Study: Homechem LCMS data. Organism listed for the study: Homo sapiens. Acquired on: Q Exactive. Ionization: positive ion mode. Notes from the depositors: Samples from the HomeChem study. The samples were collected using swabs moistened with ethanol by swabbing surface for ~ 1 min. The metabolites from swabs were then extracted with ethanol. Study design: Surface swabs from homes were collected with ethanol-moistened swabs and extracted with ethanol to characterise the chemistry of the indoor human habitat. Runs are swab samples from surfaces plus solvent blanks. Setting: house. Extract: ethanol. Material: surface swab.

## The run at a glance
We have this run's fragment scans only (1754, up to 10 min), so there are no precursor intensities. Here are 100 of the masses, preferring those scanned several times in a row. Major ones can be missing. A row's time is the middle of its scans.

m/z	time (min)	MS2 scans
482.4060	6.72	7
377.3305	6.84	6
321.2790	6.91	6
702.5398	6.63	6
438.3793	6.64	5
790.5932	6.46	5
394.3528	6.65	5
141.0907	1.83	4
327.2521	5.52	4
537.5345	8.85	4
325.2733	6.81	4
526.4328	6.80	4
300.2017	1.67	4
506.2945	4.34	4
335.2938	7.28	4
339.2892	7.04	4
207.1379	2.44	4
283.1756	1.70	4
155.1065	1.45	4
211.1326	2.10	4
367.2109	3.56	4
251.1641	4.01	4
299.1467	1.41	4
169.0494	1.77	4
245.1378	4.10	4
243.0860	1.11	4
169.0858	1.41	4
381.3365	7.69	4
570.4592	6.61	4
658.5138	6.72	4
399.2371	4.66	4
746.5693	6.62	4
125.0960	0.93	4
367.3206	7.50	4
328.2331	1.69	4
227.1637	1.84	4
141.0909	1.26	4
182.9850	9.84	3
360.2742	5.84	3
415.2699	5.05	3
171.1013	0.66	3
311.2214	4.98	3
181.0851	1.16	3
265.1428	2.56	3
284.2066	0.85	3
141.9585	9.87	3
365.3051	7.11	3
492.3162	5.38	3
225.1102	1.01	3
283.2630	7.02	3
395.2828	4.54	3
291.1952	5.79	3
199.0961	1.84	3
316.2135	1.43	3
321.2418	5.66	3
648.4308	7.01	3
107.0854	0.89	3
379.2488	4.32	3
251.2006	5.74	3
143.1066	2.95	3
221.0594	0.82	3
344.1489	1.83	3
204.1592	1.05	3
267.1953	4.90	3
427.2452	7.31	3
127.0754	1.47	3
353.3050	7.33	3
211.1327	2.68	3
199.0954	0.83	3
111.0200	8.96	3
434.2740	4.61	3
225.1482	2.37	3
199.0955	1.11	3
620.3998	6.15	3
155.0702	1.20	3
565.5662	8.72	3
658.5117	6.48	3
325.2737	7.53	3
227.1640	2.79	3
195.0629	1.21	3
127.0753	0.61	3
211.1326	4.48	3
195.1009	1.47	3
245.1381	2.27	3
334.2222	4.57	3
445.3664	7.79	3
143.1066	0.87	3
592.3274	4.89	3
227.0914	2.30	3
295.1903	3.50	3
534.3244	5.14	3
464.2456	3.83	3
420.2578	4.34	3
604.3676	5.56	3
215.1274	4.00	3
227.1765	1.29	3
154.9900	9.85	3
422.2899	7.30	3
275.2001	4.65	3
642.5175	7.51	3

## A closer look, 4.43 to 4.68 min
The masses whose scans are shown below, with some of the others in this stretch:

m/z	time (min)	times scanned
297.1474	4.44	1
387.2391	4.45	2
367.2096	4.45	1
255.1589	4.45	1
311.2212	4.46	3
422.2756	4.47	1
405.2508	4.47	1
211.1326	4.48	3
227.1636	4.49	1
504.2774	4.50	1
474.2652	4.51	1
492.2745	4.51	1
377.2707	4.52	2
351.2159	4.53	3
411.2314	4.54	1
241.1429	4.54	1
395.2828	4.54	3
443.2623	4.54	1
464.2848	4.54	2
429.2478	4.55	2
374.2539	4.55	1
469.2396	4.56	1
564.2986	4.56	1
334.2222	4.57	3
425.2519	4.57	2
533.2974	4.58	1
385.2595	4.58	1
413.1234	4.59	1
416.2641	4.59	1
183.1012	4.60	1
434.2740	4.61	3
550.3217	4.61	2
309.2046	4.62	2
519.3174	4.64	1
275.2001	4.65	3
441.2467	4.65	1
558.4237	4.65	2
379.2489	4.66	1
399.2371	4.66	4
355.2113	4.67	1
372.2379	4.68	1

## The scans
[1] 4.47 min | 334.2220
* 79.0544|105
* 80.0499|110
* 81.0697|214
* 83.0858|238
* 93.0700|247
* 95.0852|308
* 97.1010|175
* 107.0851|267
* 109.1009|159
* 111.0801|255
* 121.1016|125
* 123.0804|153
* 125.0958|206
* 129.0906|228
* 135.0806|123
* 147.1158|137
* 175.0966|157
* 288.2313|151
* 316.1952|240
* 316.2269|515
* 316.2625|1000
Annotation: Tentative composition C16H32NO6+. This ion alone may not settle the call.
Peak assignments: 79.0544 = C6H7+; 80.0499 = C5H6N+; 81.0697 = C6H9+; 83.0858 = C6H11+; 93.0700 = C7H9+; 95.0852 = C7H11+; 97.1010 = C7H13+; 107.0851 = C8H11+; 109.1009 = C8H13+; 111.0801 = C7H11O+; 129.0906 = C7H13O2+; 147.1158 = C11H15+; 175.0966 = C8H15O4+

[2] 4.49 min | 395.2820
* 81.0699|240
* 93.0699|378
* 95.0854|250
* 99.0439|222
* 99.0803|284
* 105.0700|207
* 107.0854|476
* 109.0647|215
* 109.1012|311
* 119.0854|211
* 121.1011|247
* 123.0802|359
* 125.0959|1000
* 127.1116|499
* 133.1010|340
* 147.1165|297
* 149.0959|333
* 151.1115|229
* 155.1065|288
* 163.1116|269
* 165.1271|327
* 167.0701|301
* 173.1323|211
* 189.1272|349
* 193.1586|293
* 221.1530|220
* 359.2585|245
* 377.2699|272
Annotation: Low-mass fragments fit 173.1323 C13H17+, 163.1116 C11H15O+, 155.1065 C9H15O2+, 149.0959 C10H13O+, 147.1165 C11H15+, 127.1116 C8H15O+, 119.0854 C9H11+, 109.1012 C8H13+, 109.0647 C7H9O+, 107.0854 C8H11+, 105.0700 C8H9+, 99.0803 C6H11O+, 99.0439 C5H7O2+, 95.0854 C7H11+, 93.0699 C7H9+, 81.0699 C6H9+. Candidate ion formulas, none certain: C20H43O5S+, score 0.23; C22H40N2O2P+, score 0.11. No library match.

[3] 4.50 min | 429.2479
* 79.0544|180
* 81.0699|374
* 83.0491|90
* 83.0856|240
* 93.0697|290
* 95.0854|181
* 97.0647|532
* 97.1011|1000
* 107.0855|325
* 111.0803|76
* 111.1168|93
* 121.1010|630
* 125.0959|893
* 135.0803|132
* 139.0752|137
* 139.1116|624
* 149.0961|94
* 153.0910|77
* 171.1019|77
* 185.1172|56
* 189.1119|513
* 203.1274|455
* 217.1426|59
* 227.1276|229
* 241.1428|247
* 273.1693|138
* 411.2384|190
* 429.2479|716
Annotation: Composition C22H37O8+; not identified further.
Peak assignments: 79.0544 = C6H7+; 81.0699 = C6H9+; 83.0491 = C5H7O+; 83.0856 = C6H11+; 93.0697 = C7H9+; 95.0854 = C7H11+; 97.0647 = C6H9O+; 97.1011 = C7H13+; 107.0855 = C8H11+; 111.0803 = C7H11O+; 111.1168 = C8H15+; 139.0752 = C8H11O2+; 139.1116 = C9H15O+; 149.0961 = C10H13O+; 153.0910 = C9H13O2+; 171.1019 = C9H15O3+; 185.1172 = C10H17O3+; 189.1119 = C9H17O4+; 203.1274 = C10H19O4+; 217.1426 = C11H21O4+; 227.1276 = C12H19O4+; 241.1428 = C13H21O4+; 273.1693 = C14H25O5+; 411.2384 = C22H35O7+ loss of H2O; 429.2479 = C22H37O8+ (precursor)

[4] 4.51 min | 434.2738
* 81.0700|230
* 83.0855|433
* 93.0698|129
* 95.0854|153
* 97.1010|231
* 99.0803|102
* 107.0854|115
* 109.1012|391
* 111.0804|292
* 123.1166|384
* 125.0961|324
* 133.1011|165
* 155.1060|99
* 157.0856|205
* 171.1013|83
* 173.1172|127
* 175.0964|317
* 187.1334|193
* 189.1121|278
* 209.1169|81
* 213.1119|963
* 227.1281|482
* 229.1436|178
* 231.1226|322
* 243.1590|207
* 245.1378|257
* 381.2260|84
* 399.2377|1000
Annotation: C21H40NO8+; most likely C21H36O8 as [M+NH4]+. No structure assigned.
Peak assignments: 81.0700 = C6H9+; 83.0855 = C6H11+; 93.0698 = C7H9+; 95.0854 = C7H11+; 97.1010 = C7H13+; 99.0803 = C6H11O+; 107.0854 = C8H11+; 109.1012 = C8H13+; 111.0804 = C7H11O+; 123.1166 = C9H15+; 155.1060 = C9H15O2+; 157.0856 = C8H13O3+; 171.1013 = C9H15O3+; 173.1172 = C9H17O3+; 175.0964 = C8H15O4+; 187.1334 = C10H19O3+; 189.1121 = C9H17O4+; 209.1169 = C12H17O3+; 213.1119 = C11H17O4+; 227.1281 = C12H19O4+; 229.1436 = C12H21O4+; 231.1226 = C11H19O5+; 243.1590 = C13H23O4+; 245.1378 = C12H21O5+; 381.2260 = C21H33O6+ loss of 2 H2O + NH3; 399.2377 = C21H35O7+ loss of H2O + NH3

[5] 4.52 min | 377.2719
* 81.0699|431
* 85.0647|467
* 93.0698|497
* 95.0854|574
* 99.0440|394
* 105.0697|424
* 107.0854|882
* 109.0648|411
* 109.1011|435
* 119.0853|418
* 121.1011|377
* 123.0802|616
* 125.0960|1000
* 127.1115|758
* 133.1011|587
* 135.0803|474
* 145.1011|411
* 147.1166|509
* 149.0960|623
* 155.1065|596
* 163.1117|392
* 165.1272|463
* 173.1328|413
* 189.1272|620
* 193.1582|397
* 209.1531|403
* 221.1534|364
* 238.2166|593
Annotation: The ion is best explained as C20H41O4S+.
Peak assignments: 81.0699 = C6H9+; 85.0647 = C5H9O+; 93.0698 = C7H9+; 95.0854 = C7H11+; 99.0440 = C5H7O2+; 105.0697 = C8H9+; 107.0854 = C8H11+; 109.0648 = C7H9O+; 109.1011 = C8H13+; 119.0853 = C9H11+; 127.1115 = C8H15O+; 145.1011 = C11H13+; 147.1166 = C11H15+; 149.0960 = C10H13O+; 155.1065 = C9H15O2+; 163.1117 = C11H15O+; 165.1272 = C11H17O+; 173.1328 = C13H17+; 189.1272 = C13H17O+; 193.1582 = C13H21O+

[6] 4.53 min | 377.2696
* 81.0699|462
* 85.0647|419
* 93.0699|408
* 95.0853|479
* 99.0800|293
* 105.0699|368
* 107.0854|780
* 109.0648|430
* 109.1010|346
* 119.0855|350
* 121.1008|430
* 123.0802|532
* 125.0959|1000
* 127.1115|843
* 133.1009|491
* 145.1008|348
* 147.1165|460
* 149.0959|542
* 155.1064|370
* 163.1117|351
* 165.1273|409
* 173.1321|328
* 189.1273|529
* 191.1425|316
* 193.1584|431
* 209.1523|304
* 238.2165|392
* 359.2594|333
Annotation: Mass differences fit H2O to 359.2594. Candidate ion formulas, none certain: C23H37O4+, score 0.89. If C23H37O4+: fragment formulas: 359.2594 C23H35O3+, 193.1584 C13H21O+, 191.1425 C13H19O+, 189.1273 C13H17O+, 173.1321 C13H17+, 165.1273 C11H17O+, 163.1117 C11H15O+, 155.1064 C9H15O2+, 149.0959 C10H13O+, 147.1165 C11H15+, 145.1008 C11H13+, 127.1115 C8H15O+, 119.0855 C9H11+, 109.1010 C8H13+, 109.0648 C7H9O+, 107.0854 C8H11+, 105.0699 C8H9+, 99.0800 C6H11O+, 95.0853 C7H11+, 93.0699 C7H9+, 85.0647 C5H9O+, 81.0699 C6H9+. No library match. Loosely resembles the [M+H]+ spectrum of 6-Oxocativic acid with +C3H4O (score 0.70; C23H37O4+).

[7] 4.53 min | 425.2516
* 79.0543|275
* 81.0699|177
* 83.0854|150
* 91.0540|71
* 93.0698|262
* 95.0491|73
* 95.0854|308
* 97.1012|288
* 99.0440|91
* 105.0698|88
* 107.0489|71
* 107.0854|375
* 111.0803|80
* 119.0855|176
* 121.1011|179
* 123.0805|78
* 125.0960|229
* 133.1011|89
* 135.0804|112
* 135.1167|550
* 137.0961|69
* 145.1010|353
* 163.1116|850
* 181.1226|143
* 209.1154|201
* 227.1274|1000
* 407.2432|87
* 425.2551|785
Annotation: Tentative composition C23H37O7+.
Peak assignments: 79.0543 = C6H7+; 81.0699 = C6H9+; 83.0854 = C6H11+; 91.0540 = C7H7+; 93.0698 = C7H9+; 95.0491 = C6H7O+; 95.0854 = C7H11+; 97.1012 = C7H13+; 99.0440 = C5H7O2+; 105.0698 = C8H9+; 107.0489 = C7H7O+; 107.0854 = C8H11+; 111.0803 = C7H11O+; 119.0855 = C9H11+; 135.1167 = C10H15+; 137.0961 = C9H13O+; 145.1010 = C11H13+; 163.1116 = C11H15O+; 181.1226 = C11H17O2+; 227.1274 = C12H19O4+; 407.2432 = C23H35O6+ loss of H2O; 425.2551 = C23H37O7+ (precursor)

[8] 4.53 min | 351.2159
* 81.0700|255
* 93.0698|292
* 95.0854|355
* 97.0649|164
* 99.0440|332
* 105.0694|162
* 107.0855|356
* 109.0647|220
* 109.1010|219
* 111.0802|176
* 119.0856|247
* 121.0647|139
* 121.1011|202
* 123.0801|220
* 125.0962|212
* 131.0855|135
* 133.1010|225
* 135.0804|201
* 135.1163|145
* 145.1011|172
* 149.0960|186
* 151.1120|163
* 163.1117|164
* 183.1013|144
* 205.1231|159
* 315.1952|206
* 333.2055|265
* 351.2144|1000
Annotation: C20H31O5+; most likely C20H30O5 as [M+H]+. No structure assigned.
Peak assignments: 81.0700 = C6H9+; 93.0698 = C7H9+; 95.0854 = C7H11+; 97.0649 = C6H9O+; 99.0440 = C5H7O2+; 105.0694 = C8H9+; 107.0855 = C8H11+; 109.0647 = C7H9O+; 109.1010 = C8H13+; 111.0802 = C7H11O+; 119.0856 = C9H11+; 121.0647 = C8H9O+; 131.0855 = C10H11+; 135.1163 = C10H15+; 145.1011 = C11H13+; 149.0960 = C10H13O+; 151.1120 = C10H15O+; 163.1117 = C11H15O+; 183.1013 = C10H15O3+; 205.1231 = C13H17O2+; 315.1952 = C20H27O3+ loss of 2 H2O; 333.2055 = C20H29O4+ loss of H2O; 351.2144 = C20H31O5+ (precursor)

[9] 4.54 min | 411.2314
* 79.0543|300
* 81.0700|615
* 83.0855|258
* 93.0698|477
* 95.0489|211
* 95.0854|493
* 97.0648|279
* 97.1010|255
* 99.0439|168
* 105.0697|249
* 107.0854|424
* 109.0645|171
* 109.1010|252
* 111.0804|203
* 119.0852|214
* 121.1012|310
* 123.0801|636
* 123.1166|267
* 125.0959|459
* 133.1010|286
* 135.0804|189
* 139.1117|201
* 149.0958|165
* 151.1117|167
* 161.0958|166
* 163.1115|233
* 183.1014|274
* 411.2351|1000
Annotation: Candidate ion formulas, none certain: C29H31O2+, score 0.68; C21H35N2O4S+, score 0.26. If C29H31O2+: fragments: 163.1115 C11H15O+, 161.0958 C11H13O+, 151.1117 C10H15O+, 149.0958 C10H13O+, 139.1117 C9H15O+, 123.1166 C9H15+, 119.0852 C9H11+, 111.0804 C7H11O+, 109.1010 C8H13+, 109.0645 C7H9O+, 107.0854 C8H11+, 105.0697 C8H9+, 99.0439 C5H7O2+, 97.1010 C7H13+, 97.0648 C6H9O+, 95.0854 C7H11+, 95.0489 C6H7O+, 93.0698 C7H9+, 83.0855 C6H11+, 81.0700 C6H9+, 79.0543 C6H7+. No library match.

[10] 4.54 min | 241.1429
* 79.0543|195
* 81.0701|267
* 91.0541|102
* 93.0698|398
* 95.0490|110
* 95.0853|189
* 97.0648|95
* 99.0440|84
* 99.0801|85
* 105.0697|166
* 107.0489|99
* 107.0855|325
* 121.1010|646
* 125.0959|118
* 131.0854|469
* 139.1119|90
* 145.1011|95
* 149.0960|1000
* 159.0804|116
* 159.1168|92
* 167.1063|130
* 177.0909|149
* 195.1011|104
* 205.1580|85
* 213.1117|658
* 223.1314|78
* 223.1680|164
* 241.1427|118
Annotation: Composition C13H21O4+; not identified further. Possibly formed in the source.
Peak assignments: 79.0543 = C6H7+; 81.0701 = C6H9+; 91.0541 = C7H7+; 93.0698 = C7H9+; 95.0490 = C6H7O+; 95.0853 = C7H11+; 97.0648 = C6H9O+; 99.0440 = C5H7O2+; 99.0801 = C6H11O+; 105.0697 = C8H9+; 107.0489 = C7H7O+; 107.0855 = C8H11+; 131.0854 = C10H11+; 139.1119 = C9H15O+; 145.1011 = C11H13+; 149.0960 = C10H13O+ loss of C3H8O3; 159.0804 = C11H11O+; 159.1168 = C12H15+; 167.1063 = C10H15O2+ loss of C3H6O2; 177.0909 = C11H13O2+; 195.1011 = C11H15O3+ loss of C2H6O; 213.1117 = C11H17O4+ loss of C2H4; 241.1427 = C13H21O4+ (precursor)

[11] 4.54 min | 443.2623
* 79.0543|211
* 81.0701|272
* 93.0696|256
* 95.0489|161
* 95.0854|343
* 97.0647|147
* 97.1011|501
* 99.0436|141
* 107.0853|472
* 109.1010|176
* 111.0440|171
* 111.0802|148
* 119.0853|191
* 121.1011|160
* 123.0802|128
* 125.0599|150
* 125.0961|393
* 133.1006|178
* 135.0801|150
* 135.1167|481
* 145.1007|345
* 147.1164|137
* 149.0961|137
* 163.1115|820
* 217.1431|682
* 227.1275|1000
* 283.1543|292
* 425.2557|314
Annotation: C23H39O8+; most likely C23H38O8 as [M+H]+. No structure assigned.
Peak assignments: 79.0543 = C6H7+; 81.0701 = C6H9+; 93.0696 = C7H9+; 95.0489 = C6H7O+; 95.0854 = C7H11+; 97.0647 = C6H9O+; 97.1011 = C7H13+; 99.0436 = C5H7O2+; 107.0853 = C8H11+; 109.1010 = C8H13+; 111.0440 = C6H7O2+; 111.0802 = C7H11O+; 119.0853 = C9H11+; 125.0599 = C7H9O2+; 135.1167 = C10H15+; 145.1007 = C11H13+; 147.1164 = C11H15+; 149.0961 = C10H13O+; 163.1115 = C11H15O+; 217.1431 = C11H21O4+; 227.1275 = C12H19O4+; 283.1543 = C15H23O5+

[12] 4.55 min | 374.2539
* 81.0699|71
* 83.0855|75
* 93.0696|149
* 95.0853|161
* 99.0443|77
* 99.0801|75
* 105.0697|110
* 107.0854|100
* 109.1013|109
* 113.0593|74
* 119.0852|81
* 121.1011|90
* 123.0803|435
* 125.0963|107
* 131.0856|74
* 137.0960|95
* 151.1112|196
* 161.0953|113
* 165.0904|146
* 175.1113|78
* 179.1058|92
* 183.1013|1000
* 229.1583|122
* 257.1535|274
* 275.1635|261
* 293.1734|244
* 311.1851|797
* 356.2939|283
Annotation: C19H36NO6+; most likely C19H32O6 as [M+NH4]+. No structure assigned.
Peak assignments: 81.0699 = C6H9+; 83.0855 = C6H11+; 93.0696 = C7H9+; 95.0853 = C7H11+; 99.0443 = C5H7O2+; 99.0801 = C6H11O+; 105.0697 = C8H9+; 107.0854 = C8H11+; 109.1013 = C8H13+; 113.0593 = C6H9O2+; 119.0852 = C9H11+; 131.0856 = C10H11+; 137.0960 = C9H13O+; 151.1112 = C10H15O+; 161.0953 = C11H13O+; 165.0904 = C10H13O2+; 175.1113 = C12H15O+; 179.1058 = C11H15O2+; 183.1013 = C10H15O3+; 229.1583 = C16H21O+; 257.1535 = C17H21O2+; 275.1635 = C17H23O3+; 293.1734 = C17H25O4+; 311.1851 = C17H27O5+

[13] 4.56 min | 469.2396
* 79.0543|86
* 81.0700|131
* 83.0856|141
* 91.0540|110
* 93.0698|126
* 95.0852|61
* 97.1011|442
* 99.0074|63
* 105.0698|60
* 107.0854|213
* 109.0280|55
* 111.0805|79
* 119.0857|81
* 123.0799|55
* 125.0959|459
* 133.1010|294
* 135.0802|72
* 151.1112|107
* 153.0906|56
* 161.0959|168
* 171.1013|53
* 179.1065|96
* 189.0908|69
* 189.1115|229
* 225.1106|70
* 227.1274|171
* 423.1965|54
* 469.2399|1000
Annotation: Tentative composition C22H38NaO9+.
Peak assignments: 79.0543 = C6H7+; 81.0700 = C6H9+; 83.0856 = C6H11+; 91.0540 = C7H7+; 93.0698 = C7H9+; 95.0852 = C7H11+; 97.1011 = C7H13+; 99.0074 = C4H3O3+; 105.0698 = C8H9+; 107.0854 = C8H11+; 109.0280 = C6H5O2+; 111.0805 = C7H11O+; 119.0857 = C9H11+; 151.1112 = C10H15O+; 153.0906 = C9H13O2+; 161.0959 = C11H13O+; 171.1013 = C9H15O3+; 179.1065 = C11H15O2+; 189.0908 = C12H13O2+; 189.1115 = C9H17O4+; 225.1106 = C10H18NaO4+; 227.1274 = C12H19O4+; 423.1965 = C20H32NaO8+ loss of C2H6O; 469.2399 = C22H38NaO9+ (precursor)

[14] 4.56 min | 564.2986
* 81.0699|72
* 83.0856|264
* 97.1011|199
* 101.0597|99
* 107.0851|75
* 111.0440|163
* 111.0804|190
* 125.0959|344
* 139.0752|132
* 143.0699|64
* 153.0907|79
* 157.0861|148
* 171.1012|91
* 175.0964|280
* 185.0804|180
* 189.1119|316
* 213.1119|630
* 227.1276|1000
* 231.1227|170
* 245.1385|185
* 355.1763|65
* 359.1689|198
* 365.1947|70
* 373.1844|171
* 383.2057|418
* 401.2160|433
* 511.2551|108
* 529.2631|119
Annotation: C26H46NO12+; most likely C26H42O12 as [M+NH4]+. No structure assigned. This scan alone may not settle the call.
Candidates for C26H42O12 [M+NH4]+, with the chance of each: O=C(O)CCCCC(=O)OCCCCOC(=O)CCCCC(=O)OCCCCOC(=O)CCCCC(=O)O (in silico), p=0.14; something else, p=0.86
Peak assignments: 81.0699 = C6H9+; 83.0856 = C6H11+; 97.1011 = C7H13+; 101.0597 = C5H9O2+; 107.0851 = C8H11+; 111.0440 = C6H7O2+; 111.0804 = C7H11O+; 139.0752 = C8H11O2+; 143.0699 = C7H11O3+; 153.0907 = C9H13O2+; 157.0861 = C8H13O3+; 171.1012 = C9H15O3+; 175.0964 = C8H15O4+; 185.0804 = C9H13O4+; 189.1119 = C9H17O4+; 213.1119 = C11H17O4+; 227.1276 = C12H19O4+; 231.1227 = C11H19O5+; 245.1385 = C12H21O5+; 355.1763 = C18H27O7+; 359.1689 = C17H27O8+; 373.1844 = C18H29O8+; 383.2057 = C20H31O7+; 401.2160 = C20H33O8+; 511.2551 = C26H39O10+ loss of 2 H2O + NH3; 529.2631 = C26H41O11+ loss of H2O + NH3

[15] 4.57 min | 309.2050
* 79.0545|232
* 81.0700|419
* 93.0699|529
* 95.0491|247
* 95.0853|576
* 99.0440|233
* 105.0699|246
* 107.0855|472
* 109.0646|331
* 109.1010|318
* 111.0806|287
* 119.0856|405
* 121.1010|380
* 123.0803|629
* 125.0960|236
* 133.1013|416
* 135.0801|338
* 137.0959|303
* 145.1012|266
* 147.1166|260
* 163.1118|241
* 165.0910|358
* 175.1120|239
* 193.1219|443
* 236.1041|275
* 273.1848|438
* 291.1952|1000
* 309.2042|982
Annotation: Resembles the [M+H-2H2O]+ spectrum of FA 18:2;O3 (m/z 293.2111); the precursor differs by +O. 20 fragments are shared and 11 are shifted. That gives C18H29O4+. The formula is firmer than the structure.
Peak assignments: 79.0545 = C6H7+; 81.0700 = C6H9+; 93.0699 = C7H9+; 95.0491 = C6H7O+; 95.0853 = C7H11+; 105.0699 = C8H9+; 107.0855 = C8H11+; 109.0646 = C7H9O+; 109.1010 = C8H13+; 111.0806 = C7H11O+; 119.0856 = C9H11+; 137.0959 = C9H13O+; 145.1012 = C11H13+; 147.1166 = C11H15+; 163.1118 = C11H15O+; 165.0910 = C10H13O2+; 175.1120 = C12H15O+; 273.1848 = C18H25O2+ loss of 2 H2O; 291.1952 = C18H27O3+ loss of H2O; 309.2042 = C18H29O4+ (precursor)

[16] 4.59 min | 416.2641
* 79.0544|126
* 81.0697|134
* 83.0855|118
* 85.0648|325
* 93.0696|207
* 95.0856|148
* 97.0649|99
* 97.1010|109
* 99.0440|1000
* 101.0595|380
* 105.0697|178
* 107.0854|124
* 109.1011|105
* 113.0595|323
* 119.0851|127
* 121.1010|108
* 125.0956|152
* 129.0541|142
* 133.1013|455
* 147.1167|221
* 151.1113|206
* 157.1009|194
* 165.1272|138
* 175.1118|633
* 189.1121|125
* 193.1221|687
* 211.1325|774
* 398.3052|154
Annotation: C21H38NO7+; most likely C21H34O7 as [M+NH4]+. No structure assigned.
Peak assignments: 79.0544 = C6H7+; 81.0697 = C6H9+; 83.0855 = C6H11+; 85.0648 = C5H9O+; 93.0696 = C7H9+; 95.0856 = C7H11+; 97.0649 = C6H9O+; 97.1010 = C7H13+; 99.0440 = C5H7O2+; 101.0595 = C5H9O2+; 105.0697 = C8H9+; 107.0854 = C8H11+; 109.1011 = C8H13+; 113.0595 = C6H9O2+; 119.0851 = C9H11+; 129.0541 = C6H9O3+; 147.1167 = C11H15+; 151.1113 = C10H15O+; 157.1009 = C12H13+; 165.1272 = C11H17O+; 175.1118 = C12H15O+; 189.1121 = C9H17O4+; 193.1221 = C12H17O2+; 211.1325 = C12H19O3+

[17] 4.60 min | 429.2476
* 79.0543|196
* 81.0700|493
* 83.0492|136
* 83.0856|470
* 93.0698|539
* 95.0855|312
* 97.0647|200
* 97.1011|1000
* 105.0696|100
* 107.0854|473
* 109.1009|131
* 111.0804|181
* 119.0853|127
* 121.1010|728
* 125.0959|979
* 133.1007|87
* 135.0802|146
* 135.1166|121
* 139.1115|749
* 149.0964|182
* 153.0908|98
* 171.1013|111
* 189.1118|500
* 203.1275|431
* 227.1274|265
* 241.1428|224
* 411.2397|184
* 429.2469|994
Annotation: Composition C22H37O8+; not identified further. Possibly formed in the source.
Peak assignments: 79.0543 = C6H7+; 81.0700 = C6H9+; 83.0492 = C5H7O+; 83.0856 = C6H11+; 93.0698 = C7H9+; 95.0855 = C7H11+; 97.0647 = C6H9O+; 97.1011 = C7H13+; 105.0696 = C8H9+; 107.0854 = C8H11+; 109.1009 = C8H13+; 111.0804 = C7H11O+; 119.0853 = C9H11+; 135.1166 = C10H15+; 139.1115 = C9H15O+; 149.0964 = C10H13O+; 153.0908 = C9H13O2+; 171.1013 = C9H15O3+; 189.1118 = C9H17O4+; 203.1275 = C10H19O4+; 227.1274 = C12H19O4+; 241.1428 = C13H21O4+; 429.2469 = C22H37O8+ (precursor)

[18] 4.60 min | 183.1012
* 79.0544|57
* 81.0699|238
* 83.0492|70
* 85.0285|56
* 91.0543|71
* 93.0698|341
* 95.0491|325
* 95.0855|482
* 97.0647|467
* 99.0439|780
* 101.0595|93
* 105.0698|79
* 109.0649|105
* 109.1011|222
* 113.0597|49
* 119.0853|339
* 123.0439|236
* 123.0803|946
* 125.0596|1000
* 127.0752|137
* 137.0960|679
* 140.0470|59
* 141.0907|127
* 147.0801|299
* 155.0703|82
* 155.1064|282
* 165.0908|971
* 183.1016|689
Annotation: Composition C10H15O3+; not identified further.
Peak assignments: 79.0544 = C6H7+; 81.0699 = C6H9+; 83.0492 = C5H7O+; 85.0285 = C4H5O2+ loss of C6H10O; 91.0543 = C7H7+ loss of C3H8O3; 93.0698 = C7H9+ loss of C3H6O3; 95.0491 = C6H7O+ loss of C4H8O2; 95.0855 = C7H11+ loss of C3H4O3; 97.0647 = C6H9O+ loss of C4H6O2; 99.0439 = C5H7O2+ loss of C5H8O; 101.0595 = C5H9O2+ loss of C5H6O; 105.0698 = C8H9+ loss of C2H6O3; 109.0649 = C7H9O+ loss of C3H6O2; 109.1011 = C8H13+ loss of C2H2O3; 113.0597 = C6H9O2+ loss of C4H6O; 119.0853 = C9H11+ loss of CH2O2 + H2O; 123.0439 = C7H7O2+ loss of C3H8O; 125.0596 = C7H9O2+ loss of C3H6O; 127.0752 = C7H11O2+ loss of C3H4O; 137.0960 = C9H13O+ loss of CH2O2; 141.0907 = C8H13O2+ loss of C2H2O; 147.0801 = C10H11O+ loss of 2 H2O; 155.0703 = C8H11O3+ loss of C2H4; 155.1064 = C9H15O2+ loss of CO; 165.0908 = C10H13O2+ loss of H2O; 183.1016 = C10H15O3+ (precursor)

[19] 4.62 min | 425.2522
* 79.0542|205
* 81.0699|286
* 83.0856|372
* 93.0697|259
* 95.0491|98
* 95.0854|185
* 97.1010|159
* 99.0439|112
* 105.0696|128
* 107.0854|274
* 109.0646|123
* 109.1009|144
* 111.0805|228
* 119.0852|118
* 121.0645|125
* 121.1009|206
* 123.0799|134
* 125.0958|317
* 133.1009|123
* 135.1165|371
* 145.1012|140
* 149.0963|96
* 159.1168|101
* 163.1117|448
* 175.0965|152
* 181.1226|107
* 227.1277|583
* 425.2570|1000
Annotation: Elutes with scan 11, and the two masses fit one molecule, C23H38O8, as [M+H]+ there and [M+H-H2O]+ here. The ion is then C23H37O7+.
Peak assignments: 79.0542 = C6H7+; 81.0699 = C6H9+; 83.0856 = C6H11+; 93.0697 = C7H9+; 95.0491 = C6H7O+; 95.0854 = C7H11+; 97.1010 = C7H13+; 105.0696 = C8H9+; 107.0854 = C8H11+; 109.0646 = C7H9O+; 109.1009 = C8H13+; 111.0805 = C7H11O+; 119.0852 = C9H11+; 121.0645 = C8H9O+; 135.1165 = C10H15+; 145.1012 = C11H13+; 149.0963 = C10H13O+; 159.1168 = C12H15+; 163.1117 = C11H15O+; 227.1277 = C12H19O4+; 425.2570 = C23H37O7+ (precursor)

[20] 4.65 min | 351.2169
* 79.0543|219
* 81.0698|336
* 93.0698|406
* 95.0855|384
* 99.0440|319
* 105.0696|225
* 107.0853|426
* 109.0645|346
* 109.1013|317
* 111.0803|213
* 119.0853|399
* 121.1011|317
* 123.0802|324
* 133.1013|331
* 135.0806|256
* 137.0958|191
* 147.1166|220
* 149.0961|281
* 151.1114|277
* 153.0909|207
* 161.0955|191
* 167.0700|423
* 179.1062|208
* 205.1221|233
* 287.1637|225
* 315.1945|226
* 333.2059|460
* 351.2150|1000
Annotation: Tentative composition C20H31O5+.
Peak assignments: 79.0543 = C6H7+; 81.0698 = C6H9+; 93.0698 = C7H9+; 95.0855 = C7H11+; 99.0440 = C5H7O2+; 105.0696 = C8H9+; 107.0853 = C8H11+; 109.0645 = C7H9O+; 109.1013 = C8H13+; 111.0803 = C7H11O+; 119.0853 = C9H11+; 137.0958 = C9H13O+; 147.1166 = C11H15+; 149.0961 = C10H13O+; 151.1114 = C10H15O+; 153.0909 = C9H13O2+; 161.0955 = C11H13O+; 167.0700 = C9H11O3+; 179.1062 = C11H15O2+; 205.1221 = C13H17O2+; 287.1637 = C18H23O3+; 315.1945 = C20H27O3+ loss of 2 H2O; 333.2059 = C20H29O4+ loss of H2O; 351.2150 = C20H31O5+ (precursor)

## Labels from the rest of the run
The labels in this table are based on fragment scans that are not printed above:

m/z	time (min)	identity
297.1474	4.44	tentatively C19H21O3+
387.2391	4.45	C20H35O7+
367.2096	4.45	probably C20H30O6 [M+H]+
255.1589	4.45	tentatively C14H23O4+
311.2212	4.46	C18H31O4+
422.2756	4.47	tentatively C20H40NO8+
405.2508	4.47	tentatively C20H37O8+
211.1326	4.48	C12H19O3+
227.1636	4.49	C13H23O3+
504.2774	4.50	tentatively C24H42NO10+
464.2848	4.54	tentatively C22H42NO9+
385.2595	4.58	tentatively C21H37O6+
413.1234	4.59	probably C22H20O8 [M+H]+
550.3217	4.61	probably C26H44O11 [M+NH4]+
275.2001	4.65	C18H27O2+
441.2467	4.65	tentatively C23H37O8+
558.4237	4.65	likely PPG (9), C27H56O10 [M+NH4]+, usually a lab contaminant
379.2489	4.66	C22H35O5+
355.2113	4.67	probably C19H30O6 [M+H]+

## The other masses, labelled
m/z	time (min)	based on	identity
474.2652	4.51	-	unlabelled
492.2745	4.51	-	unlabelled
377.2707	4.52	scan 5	C20H41O4S+
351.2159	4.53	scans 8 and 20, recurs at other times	probably C20H30O5 [M+H]+ (perhaps background, or a peak's tail)
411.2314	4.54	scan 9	unlabelled
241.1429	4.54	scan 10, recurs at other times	C13H21O4+ (perhaps background, or a peak's tail)
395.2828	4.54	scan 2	unlabelled
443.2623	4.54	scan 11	probably C23H38O8 [M+H]+
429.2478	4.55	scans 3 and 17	C22H37O8+
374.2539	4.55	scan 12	probably C19H32O6 [M+NH4]+
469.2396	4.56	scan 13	tentatively C22H38NaO9+
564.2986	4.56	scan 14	probably C26H42O12 [M+NH4]+
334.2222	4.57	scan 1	tentatively C16H32NO6+
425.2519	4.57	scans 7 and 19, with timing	probably [M+H-H2O]+ of the molecule that gives 443.2623 (C23H38O8)
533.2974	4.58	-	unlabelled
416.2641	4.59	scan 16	probably C21H34O7 [M+NH4]+
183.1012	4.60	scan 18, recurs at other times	C10H15O3+ (perhaps background, or a peak's tail)
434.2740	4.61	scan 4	probably C21H36O8 [M+NH4]+
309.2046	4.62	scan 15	C18H29O4+
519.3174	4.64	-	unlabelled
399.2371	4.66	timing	probably [M+H-H2O]+ of the molecule that gives 434.2740 (C21H36O8)
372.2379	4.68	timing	probably [M+NH4]+ of the molecule that gives 355.2113 (C19H30O6)

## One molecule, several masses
- At 4.54 min, 2 masses probably come from one molecule, C23H38O8: 443.2623 [M+H]+ and 425.2519 [M+H-H2O]+.
- At 4.61 min, 2 masses probably come from one molecule, C21H36O8: 434.2740 [M+NH4]+ and 399.2371 [M+H-H2O]+.
- At 4.67 min, 2 masses probably come from one molecule, C19H30O6: 355.2113 [M+H]+ and 372.2379 [M+NH4]+.